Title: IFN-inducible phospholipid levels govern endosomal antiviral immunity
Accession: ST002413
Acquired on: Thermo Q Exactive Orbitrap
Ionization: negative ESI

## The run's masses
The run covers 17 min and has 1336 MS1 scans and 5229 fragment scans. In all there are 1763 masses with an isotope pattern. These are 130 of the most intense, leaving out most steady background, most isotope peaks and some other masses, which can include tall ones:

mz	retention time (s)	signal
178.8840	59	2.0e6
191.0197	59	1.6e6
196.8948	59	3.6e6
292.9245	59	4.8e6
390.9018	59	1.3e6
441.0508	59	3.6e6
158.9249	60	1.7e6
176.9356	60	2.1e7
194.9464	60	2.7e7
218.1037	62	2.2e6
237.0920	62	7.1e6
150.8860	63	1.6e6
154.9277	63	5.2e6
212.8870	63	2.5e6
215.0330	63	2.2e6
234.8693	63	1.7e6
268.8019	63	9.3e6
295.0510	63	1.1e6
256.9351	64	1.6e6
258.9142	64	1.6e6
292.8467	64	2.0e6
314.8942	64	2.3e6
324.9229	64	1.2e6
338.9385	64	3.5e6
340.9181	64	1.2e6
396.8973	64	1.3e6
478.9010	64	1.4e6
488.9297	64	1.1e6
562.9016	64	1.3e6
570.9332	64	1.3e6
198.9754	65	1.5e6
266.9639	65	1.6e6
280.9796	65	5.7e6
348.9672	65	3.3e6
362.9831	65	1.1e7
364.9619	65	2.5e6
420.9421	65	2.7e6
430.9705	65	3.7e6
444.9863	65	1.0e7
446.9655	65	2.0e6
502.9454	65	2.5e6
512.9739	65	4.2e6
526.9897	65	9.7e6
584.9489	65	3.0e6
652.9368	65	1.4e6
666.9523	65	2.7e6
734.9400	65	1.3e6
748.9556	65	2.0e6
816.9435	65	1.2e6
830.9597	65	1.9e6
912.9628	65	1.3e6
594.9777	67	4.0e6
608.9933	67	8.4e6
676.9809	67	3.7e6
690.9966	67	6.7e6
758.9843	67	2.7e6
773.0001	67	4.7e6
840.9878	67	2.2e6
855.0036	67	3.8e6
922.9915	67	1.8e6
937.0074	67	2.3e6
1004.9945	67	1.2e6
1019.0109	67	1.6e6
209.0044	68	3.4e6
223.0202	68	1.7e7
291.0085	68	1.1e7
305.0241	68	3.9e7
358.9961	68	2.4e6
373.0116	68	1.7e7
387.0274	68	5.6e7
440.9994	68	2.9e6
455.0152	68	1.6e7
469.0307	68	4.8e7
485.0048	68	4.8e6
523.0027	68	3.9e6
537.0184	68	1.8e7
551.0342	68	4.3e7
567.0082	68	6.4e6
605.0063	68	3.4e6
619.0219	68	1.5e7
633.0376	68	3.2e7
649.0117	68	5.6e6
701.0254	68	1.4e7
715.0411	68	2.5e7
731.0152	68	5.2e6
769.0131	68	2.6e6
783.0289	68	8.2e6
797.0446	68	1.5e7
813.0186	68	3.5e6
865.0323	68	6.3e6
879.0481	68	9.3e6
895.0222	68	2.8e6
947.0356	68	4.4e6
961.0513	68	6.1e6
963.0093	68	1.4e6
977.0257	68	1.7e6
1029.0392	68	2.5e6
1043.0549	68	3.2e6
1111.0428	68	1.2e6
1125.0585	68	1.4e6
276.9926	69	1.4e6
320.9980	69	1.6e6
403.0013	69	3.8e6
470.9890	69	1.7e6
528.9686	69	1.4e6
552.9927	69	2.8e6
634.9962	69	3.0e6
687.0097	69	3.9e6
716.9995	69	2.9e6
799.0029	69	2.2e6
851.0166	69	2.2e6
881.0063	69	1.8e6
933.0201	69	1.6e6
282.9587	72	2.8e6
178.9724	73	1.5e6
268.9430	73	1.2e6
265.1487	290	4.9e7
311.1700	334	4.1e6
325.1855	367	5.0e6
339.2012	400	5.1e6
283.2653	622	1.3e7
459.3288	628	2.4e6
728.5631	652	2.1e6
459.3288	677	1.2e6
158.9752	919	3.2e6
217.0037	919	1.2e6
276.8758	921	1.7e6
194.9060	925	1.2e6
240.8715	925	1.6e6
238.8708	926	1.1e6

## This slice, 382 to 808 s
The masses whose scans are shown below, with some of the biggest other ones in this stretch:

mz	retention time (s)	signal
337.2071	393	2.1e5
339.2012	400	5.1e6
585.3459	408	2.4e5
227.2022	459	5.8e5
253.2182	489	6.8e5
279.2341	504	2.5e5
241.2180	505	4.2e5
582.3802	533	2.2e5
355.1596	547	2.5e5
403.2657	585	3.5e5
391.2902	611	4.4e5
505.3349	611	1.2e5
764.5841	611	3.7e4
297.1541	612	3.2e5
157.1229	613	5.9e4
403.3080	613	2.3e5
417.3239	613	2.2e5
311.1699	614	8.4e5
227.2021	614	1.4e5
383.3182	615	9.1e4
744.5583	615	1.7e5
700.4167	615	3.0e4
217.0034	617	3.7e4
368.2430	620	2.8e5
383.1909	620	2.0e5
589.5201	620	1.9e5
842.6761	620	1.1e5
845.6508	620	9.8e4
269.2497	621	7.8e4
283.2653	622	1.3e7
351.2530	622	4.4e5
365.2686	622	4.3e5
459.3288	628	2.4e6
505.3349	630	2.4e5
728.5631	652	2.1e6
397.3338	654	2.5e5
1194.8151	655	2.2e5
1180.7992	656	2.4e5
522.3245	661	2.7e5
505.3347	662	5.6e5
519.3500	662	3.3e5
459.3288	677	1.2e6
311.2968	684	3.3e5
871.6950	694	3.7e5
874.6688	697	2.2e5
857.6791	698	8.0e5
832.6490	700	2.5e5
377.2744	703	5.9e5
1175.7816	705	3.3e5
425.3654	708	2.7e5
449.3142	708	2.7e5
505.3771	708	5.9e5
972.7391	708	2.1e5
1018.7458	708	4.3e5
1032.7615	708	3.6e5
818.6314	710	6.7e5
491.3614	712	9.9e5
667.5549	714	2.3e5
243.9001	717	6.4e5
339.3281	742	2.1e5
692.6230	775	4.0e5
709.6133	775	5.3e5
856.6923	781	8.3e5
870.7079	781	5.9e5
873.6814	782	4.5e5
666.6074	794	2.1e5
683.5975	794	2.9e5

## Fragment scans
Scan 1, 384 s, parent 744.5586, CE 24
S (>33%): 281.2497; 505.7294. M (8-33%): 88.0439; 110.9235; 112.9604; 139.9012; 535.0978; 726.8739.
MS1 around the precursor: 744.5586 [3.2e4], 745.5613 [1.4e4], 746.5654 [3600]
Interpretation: Ion formula probably C41H79NO8P-. This scan alone may not settle the call. Much of the strong signal is not assigned to this ion.

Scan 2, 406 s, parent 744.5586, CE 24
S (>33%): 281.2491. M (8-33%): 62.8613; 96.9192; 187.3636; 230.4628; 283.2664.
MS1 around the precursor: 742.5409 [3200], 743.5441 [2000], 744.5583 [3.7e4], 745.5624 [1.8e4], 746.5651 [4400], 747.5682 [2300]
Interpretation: Likely the lipid PE 36:1 (C41H80NO8P, [M-H]-).
Peak formulas, by exact mass: 283.2664 = C18H35O2-; 281.2491 = C18H33O2-

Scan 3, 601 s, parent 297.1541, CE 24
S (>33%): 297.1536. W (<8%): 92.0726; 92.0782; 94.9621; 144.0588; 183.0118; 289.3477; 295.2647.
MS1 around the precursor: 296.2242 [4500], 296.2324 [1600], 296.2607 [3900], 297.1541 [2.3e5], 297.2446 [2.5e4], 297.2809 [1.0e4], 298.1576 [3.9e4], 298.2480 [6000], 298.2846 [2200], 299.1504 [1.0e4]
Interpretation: The ion is C16H25O3S-. This scan alone may not settle the call.

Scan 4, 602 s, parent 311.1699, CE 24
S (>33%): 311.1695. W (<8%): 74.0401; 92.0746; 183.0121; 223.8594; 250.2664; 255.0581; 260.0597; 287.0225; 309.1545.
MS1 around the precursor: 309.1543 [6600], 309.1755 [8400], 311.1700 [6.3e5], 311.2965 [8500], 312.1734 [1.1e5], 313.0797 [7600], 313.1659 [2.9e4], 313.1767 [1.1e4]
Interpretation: The ion is C17H27O3S-. This scan alone may not settle the call.

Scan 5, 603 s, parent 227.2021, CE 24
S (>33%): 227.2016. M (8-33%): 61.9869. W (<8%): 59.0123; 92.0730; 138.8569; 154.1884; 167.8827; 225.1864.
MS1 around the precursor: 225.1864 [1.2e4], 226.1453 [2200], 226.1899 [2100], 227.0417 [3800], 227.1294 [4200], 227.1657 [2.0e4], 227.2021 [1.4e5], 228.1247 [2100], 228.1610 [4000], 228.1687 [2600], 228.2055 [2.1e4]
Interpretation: Ion formula probably C14H27O2-. This scan alone may not settle the call.

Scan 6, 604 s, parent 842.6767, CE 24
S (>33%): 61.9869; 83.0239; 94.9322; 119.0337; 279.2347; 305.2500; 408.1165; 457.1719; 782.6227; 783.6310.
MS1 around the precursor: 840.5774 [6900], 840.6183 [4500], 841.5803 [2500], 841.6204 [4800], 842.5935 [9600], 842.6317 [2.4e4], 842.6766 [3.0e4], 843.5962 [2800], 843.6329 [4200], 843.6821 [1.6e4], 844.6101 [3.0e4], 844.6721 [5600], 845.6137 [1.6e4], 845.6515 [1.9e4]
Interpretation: Ion formula probably C48H92NO10-. The spectrum may be mixed.

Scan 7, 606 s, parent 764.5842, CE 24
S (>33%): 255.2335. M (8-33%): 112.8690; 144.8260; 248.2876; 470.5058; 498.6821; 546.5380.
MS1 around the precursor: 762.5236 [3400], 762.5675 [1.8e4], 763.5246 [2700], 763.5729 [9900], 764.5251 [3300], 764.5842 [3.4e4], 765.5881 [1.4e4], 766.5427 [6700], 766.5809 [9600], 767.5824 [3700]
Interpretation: Tentatively the lipid PC O-32:0 (C40H82NO7P, [M+HCOO]-).
Peak formulas, by exact mass: 255.2335 = C16H31O2-

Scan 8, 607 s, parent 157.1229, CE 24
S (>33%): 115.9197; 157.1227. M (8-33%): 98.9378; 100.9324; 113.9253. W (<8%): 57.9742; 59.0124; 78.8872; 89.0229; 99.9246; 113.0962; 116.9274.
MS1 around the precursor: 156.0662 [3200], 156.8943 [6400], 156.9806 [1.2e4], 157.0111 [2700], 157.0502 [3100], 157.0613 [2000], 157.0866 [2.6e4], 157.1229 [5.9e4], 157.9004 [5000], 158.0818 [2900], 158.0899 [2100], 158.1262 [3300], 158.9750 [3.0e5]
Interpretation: Ion formula probably C9H17O2-. Much of the strong signal is not assigned to this ion. The spectrum may be mixed.

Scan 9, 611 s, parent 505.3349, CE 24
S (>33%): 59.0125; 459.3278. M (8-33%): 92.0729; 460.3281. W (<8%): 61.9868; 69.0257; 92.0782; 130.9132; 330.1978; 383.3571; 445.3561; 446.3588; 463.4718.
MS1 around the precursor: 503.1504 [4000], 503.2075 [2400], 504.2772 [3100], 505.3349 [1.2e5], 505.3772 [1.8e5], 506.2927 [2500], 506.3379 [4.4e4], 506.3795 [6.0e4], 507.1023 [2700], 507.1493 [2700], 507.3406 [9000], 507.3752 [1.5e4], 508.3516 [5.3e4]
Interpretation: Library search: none. Formula: undetermined. Neutral losses: CH2O2 to 459.3278. The spectrum may be mixed.

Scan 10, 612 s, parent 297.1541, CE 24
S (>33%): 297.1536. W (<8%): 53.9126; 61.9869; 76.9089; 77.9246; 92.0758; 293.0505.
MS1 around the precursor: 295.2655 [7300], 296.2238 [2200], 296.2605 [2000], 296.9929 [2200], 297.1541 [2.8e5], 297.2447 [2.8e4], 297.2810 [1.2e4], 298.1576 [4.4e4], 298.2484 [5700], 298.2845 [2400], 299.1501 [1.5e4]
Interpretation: The ion is C16H25O3S-. This scan alone may not settle the call.

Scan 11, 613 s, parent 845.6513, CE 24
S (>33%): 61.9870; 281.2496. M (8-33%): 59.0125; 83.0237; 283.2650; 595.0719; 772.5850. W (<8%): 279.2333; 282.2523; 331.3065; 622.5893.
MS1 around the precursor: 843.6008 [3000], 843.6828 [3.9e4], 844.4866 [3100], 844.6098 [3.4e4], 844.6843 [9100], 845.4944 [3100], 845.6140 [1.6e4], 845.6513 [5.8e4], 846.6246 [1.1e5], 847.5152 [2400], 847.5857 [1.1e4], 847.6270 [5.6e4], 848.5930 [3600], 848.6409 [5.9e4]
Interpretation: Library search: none. Formula: undetermined.

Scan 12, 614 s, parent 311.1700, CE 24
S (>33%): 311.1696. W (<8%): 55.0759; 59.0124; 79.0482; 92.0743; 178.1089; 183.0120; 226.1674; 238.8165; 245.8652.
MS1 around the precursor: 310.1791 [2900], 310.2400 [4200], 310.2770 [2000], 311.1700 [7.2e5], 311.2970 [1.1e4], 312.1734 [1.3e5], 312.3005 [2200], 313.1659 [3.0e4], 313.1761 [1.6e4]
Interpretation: The ion is C17H27O3S-. This scan alone may not settle the call.

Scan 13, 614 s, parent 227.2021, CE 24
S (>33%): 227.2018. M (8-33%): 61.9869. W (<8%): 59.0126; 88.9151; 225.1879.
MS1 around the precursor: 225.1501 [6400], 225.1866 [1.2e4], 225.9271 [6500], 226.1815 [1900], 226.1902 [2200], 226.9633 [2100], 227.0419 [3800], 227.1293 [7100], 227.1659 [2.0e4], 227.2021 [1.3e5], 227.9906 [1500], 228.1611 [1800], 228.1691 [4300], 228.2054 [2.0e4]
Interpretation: Ion formula probably C14H27O2-. This scan alone may not settle the call.

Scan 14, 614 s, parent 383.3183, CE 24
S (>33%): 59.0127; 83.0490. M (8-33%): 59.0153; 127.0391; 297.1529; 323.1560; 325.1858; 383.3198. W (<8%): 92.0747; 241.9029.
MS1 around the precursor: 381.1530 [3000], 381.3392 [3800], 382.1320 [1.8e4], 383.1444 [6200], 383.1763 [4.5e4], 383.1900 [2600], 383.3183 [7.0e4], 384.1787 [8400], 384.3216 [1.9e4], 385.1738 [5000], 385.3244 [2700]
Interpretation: Ion formula probably C23H43O4-.
Possible structures for C23H44O4 [M-H]- (probability): 6-heptadecan-9-yloxy-6-oxohexanoic acid, CCCCCCCCC(CCCCCCCC)OC(=O)CCCCC(=O)O 0.07; 6-heptadecoxy-6-oxohexanoic acid, CCCCCCCCCCCCCCCCCOC(=O)CCCCC(=O)O 0.03; not listed 0.90
Peak formulas, by exact mass: 383.3198 = C23H43O4- precursor; 127.0391 = C6H7O3-; 83.0490 = C5H7O-; 59.0153 = C2H3O2-; 59.0127 = C2H3O2-

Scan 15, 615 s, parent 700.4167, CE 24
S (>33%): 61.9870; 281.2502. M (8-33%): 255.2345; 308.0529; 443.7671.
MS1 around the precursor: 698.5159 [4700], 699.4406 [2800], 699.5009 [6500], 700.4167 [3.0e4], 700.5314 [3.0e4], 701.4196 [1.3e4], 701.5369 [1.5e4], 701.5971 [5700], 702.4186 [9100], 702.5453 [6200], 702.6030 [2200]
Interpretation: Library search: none. Candidate ion formulas, none certain: C32H62NO15- 0.21; C37H63ClNO9- 0.11.

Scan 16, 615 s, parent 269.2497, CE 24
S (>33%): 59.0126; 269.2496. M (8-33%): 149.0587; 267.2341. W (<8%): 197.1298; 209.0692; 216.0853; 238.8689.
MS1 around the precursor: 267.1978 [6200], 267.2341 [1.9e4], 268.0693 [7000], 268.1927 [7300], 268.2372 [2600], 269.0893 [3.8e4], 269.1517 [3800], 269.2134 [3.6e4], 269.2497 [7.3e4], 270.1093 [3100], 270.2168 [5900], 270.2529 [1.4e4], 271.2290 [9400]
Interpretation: The ion is C17H33O2-. The spectrum may be mixed.

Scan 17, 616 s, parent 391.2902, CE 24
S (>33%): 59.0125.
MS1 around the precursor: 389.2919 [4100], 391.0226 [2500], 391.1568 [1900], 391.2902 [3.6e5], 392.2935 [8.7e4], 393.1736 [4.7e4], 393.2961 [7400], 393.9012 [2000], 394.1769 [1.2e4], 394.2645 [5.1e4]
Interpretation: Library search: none. Candidate ion formulas, none certain: C21H43O4S- 0.16.

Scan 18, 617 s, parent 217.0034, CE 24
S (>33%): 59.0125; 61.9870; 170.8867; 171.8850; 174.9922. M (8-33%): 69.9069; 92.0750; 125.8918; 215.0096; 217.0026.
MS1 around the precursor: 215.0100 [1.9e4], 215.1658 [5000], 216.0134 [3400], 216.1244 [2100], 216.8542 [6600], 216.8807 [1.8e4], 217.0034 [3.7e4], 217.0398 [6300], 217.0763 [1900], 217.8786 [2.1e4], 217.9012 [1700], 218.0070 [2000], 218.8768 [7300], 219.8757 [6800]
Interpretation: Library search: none. Formula: undetermined. Neutral losses: C2H2O to 174.9922.

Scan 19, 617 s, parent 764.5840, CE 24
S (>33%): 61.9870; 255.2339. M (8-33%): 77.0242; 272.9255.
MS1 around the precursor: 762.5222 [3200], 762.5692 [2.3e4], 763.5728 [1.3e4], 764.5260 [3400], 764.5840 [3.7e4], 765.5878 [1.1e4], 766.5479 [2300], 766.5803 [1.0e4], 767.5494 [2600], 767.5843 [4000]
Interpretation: Ion formula probably C41H83NO9P-. This scan alone may not settle the call.
Peak formulas, by exact mass: 255.2339 = C16H31O2-; 77.0242 = C2H5O3-

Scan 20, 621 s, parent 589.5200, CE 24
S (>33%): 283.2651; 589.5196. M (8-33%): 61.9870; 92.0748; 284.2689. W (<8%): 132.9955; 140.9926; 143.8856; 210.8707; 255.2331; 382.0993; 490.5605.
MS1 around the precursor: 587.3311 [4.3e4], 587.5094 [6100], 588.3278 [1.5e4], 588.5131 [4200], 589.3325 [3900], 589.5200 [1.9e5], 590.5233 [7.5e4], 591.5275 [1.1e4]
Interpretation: The ion is C36H70NaO4-. Another ion of the same compound would help confirm this.
Peak formulas, by exact mass: 589.5196 = C36H70NaO4- precursor; 283.2651 = C18H35O2-

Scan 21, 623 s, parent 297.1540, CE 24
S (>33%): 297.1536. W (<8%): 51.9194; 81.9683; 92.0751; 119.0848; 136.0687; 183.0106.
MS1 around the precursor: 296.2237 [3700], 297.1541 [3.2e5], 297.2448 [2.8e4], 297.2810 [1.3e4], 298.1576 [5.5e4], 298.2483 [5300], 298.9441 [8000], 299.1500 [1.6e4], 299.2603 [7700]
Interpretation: The ion is C16H25O3S-. This scan alone may not settle the call.

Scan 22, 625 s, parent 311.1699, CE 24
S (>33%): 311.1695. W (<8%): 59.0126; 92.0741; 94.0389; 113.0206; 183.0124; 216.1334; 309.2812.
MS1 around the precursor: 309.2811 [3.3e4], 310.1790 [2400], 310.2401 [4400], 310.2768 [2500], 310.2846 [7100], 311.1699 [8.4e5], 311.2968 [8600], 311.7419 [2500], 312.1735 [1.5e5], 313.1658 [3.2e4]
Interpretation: Ion formula probably C17H27O3S-. The call may need more than this one scan.

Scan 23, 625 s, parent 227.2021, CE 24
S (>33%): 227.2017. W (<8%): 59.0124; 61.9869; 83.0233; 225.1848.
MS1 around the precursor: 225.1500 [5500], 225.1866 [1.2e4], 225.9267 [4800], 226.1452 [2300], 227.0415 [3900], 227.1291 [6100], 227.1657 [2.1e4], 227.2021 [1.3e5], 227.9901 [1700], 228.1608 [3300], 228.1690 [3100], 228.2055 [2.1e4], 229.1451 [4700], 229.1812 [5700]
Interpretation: Ion formula probably C14H27O2-. This scan alone may not settle the call.

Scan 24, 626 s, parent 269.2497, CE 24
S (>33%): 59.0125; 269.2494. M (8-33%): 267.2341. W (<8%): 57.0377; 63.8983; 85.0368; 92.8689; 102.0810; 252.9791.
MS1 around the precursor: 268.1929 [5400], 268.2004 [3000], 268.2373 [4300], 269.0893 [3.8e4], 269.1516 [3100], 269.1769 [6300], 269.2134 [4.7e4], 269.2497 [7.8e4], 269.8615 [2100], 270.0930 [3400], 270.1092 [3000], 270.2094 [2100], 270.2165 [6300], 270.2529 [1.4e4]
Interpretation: The ion is C17H33O2-. This scan alone may not settle the call. The spectrum may be mixed.

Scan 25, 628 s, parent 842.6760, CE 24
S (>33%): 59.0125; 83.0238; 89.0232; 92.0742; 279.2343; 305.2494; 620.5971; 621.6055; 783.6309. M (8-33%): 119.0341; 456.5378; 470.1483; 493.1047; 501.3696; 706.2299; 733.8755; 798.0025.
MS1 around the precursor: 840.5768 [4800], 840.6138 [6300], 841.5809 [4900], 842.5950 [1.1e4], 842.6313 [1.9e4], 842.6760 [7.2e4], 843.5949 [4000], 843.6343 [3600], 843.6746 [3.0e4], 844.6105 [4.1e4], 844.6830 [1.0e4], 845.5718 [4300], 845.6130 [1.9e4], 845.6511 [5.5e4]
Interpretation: C48H92NO10-; most likely C48H93NO10 as [M-H]-. No structure assigned.
Peak formulas, by exact mass: 783.6309 = C46H87O9- loss of C2H5NO; 620.5971 = C40H78NO3-; 305.2494 = C20H33O2-; 279.2343 = C18H31O2-; 119.0341 = C4H7O4-; 89.0232 = C3H5O3-; 59.0125 = C2H3O2-

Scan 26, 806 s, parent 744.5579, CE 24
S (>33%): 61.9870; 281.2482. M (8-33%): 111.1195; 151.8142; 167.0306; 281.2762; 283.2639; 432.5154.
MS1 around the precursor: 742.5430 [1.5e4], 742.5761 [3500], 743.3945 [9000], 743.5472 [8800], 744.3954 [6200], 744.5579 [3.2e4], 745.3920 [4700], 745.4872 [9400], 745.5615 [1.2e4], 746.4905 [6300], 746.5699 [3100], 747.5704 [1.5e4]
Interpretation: Ion formula probably C41H79NO8P-. This scan alone may not settle the call.
Peak formulas, by exact mass: 283.2639 = C18H35O2-; 281.2482 = C18H33O2-; 111.1195 = C8H15-

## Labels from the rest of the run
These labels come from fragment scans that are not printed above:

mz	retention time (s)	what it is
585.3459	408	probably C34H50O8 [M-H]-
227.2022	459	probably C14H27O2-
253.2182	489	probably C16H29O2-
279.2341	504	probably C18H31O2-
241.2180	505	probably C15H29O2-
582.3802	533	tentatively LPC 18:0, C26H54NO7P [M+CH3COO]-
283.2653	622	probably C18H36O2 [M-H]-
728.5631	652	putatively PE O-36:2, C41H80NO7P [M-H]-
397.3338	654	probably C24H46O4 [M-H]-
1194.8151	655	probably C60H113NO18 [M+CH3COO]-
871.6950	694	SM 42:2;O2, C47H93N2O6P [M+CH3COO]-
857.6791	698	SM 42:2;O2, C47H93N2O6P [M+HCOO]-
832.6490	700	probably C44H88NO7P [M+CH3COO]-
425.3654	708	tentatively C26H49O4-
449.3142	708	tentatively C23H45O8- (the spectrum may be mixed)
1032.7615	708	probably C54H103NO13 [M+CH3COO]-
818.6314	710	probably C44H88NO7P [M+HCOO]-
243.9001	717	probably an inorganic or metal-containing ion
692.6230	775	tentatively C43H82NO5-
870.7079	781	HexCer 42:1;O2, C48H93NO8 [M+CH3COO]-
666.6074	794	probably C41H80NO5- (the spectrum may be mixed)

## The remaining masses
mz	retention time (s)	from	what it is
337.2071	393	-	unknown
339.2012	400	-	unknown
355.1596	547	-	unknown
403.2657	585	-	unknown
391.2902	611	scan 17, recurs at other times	unknown (perhaps background, or a peak's tail)
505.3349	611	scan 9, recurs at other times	unknown (perhaps background, or a peak's tail)
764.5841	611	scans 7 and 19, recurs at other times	tentatively PC O-32:0, C40H82NO7P [M+HCOO]- (perhaps background, or a peak's tail)
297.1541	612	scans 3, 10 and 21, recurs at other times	probably C16H25O3S- (perhaps background, or a peak's tail)
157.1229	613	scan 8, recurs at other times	tentatively C9H17O2- (the spectrum may be mixed) (perhaps background, or a peak's tail)
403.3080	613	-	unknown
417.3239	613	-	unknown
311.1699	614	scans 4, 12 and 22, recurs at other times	probably C17H27O3S- (perhaps background, or a peak's tail)
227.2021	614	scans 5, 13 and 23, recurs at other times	tentatively C14H27O2- (perhaps background, or a peak's tail)
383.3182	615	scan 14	tentatively C23H43O4-
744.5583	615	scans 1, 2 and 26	likely PE 36:1, C41H80NO8P [M-H]-
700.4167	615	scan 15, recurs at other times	unknown (perhaps background, or a peak's tail)
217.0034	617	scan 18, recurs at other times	unknown (perhaps background, or a peak's tail)
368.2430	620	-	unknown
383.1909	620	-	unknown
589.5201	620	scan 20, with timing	probably [2M+Na-2H]- of the molecule that gives 283.2653 (C18H36O2)
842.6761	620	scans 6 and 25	probably C48H93NO10 [M-H]-
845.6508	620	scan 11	unknown
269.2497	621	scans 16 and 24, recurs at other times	probably C17H33O2- (the spectrum may be mixed) (perhaps background, or a peak's tail)
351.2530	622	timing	probably [M-H+HCOONa]- of the molecule that gives 283.2653 (C18H36O2)
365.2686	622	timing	probably [M-H+CH3COONa]- of the molecule that gives 283.2653 (C18H36O2)
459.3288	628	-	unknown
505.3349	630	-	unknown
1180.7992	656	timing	probably [M+HCOO]- of the molecule that gives 1194.8151 (C60H113NO18)
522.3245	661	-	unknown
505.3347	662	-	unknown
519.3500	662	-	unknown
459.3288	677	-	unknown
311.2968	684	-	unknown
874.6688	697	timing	probably [M+NO3]- of the molecule that gives 857.6791 (SM 42:2;O2)
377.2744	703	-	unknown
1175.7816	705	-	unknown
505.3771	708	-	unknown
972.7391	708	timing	probably [M-H]- of the molecule that gives 1032.7615 (C54H103NO13)
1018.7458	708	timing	probably [M+HCOO]- of the molecule that gives 1032.7615 (C54H103NO13)
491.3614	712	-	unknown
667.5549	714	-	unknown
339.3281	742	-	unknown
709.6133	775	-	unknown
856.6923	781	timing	probably [M+HCOO]- of the molecule that gives 870.7079 (HexCer 42:1;O2)
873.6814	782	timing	probably [M+NO3]- of the molecule that gives 870.7079 (HexCer 42:1;O2)
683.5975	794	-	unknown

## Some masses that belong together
- At 622 s, 4 masses probably come from one molecule, C18H36O2: 283.2653 [M-H]-, 351.2530 [M-H+HCOONa]-, 365.2686 [M-H+CH3COONa]- and 589.5201 [2M+Na-2H]-.
- At 655 s, 2 masses probably come from one molecule, C60H113NO18: 1194.8151 [M+CH3COO]- and 1180.7992 [M+HCOO]-.
- At 698 s, 2 masses probably come from one molecule, SM 42:2;O2 (C47H93N2O6P): 857.6791 [M+HCOO]- and 874.6688 [M+NO3]-.
- At 708 s, 3 masses probably come from one molecule, C54H103NO13: 1032.7615 [M+CH3COO]-, 972.7391 [M-H]- and 1018.7458 [M+HCOO]-.
- At 781 s, 3 masses probably come from one molecule, HexCer 42:1;O2 (C48H93NO8): 870.7079 [M+CH3COO]-, 856.6923 [M+HCOO]- and 873.6814 [M+NO3]-.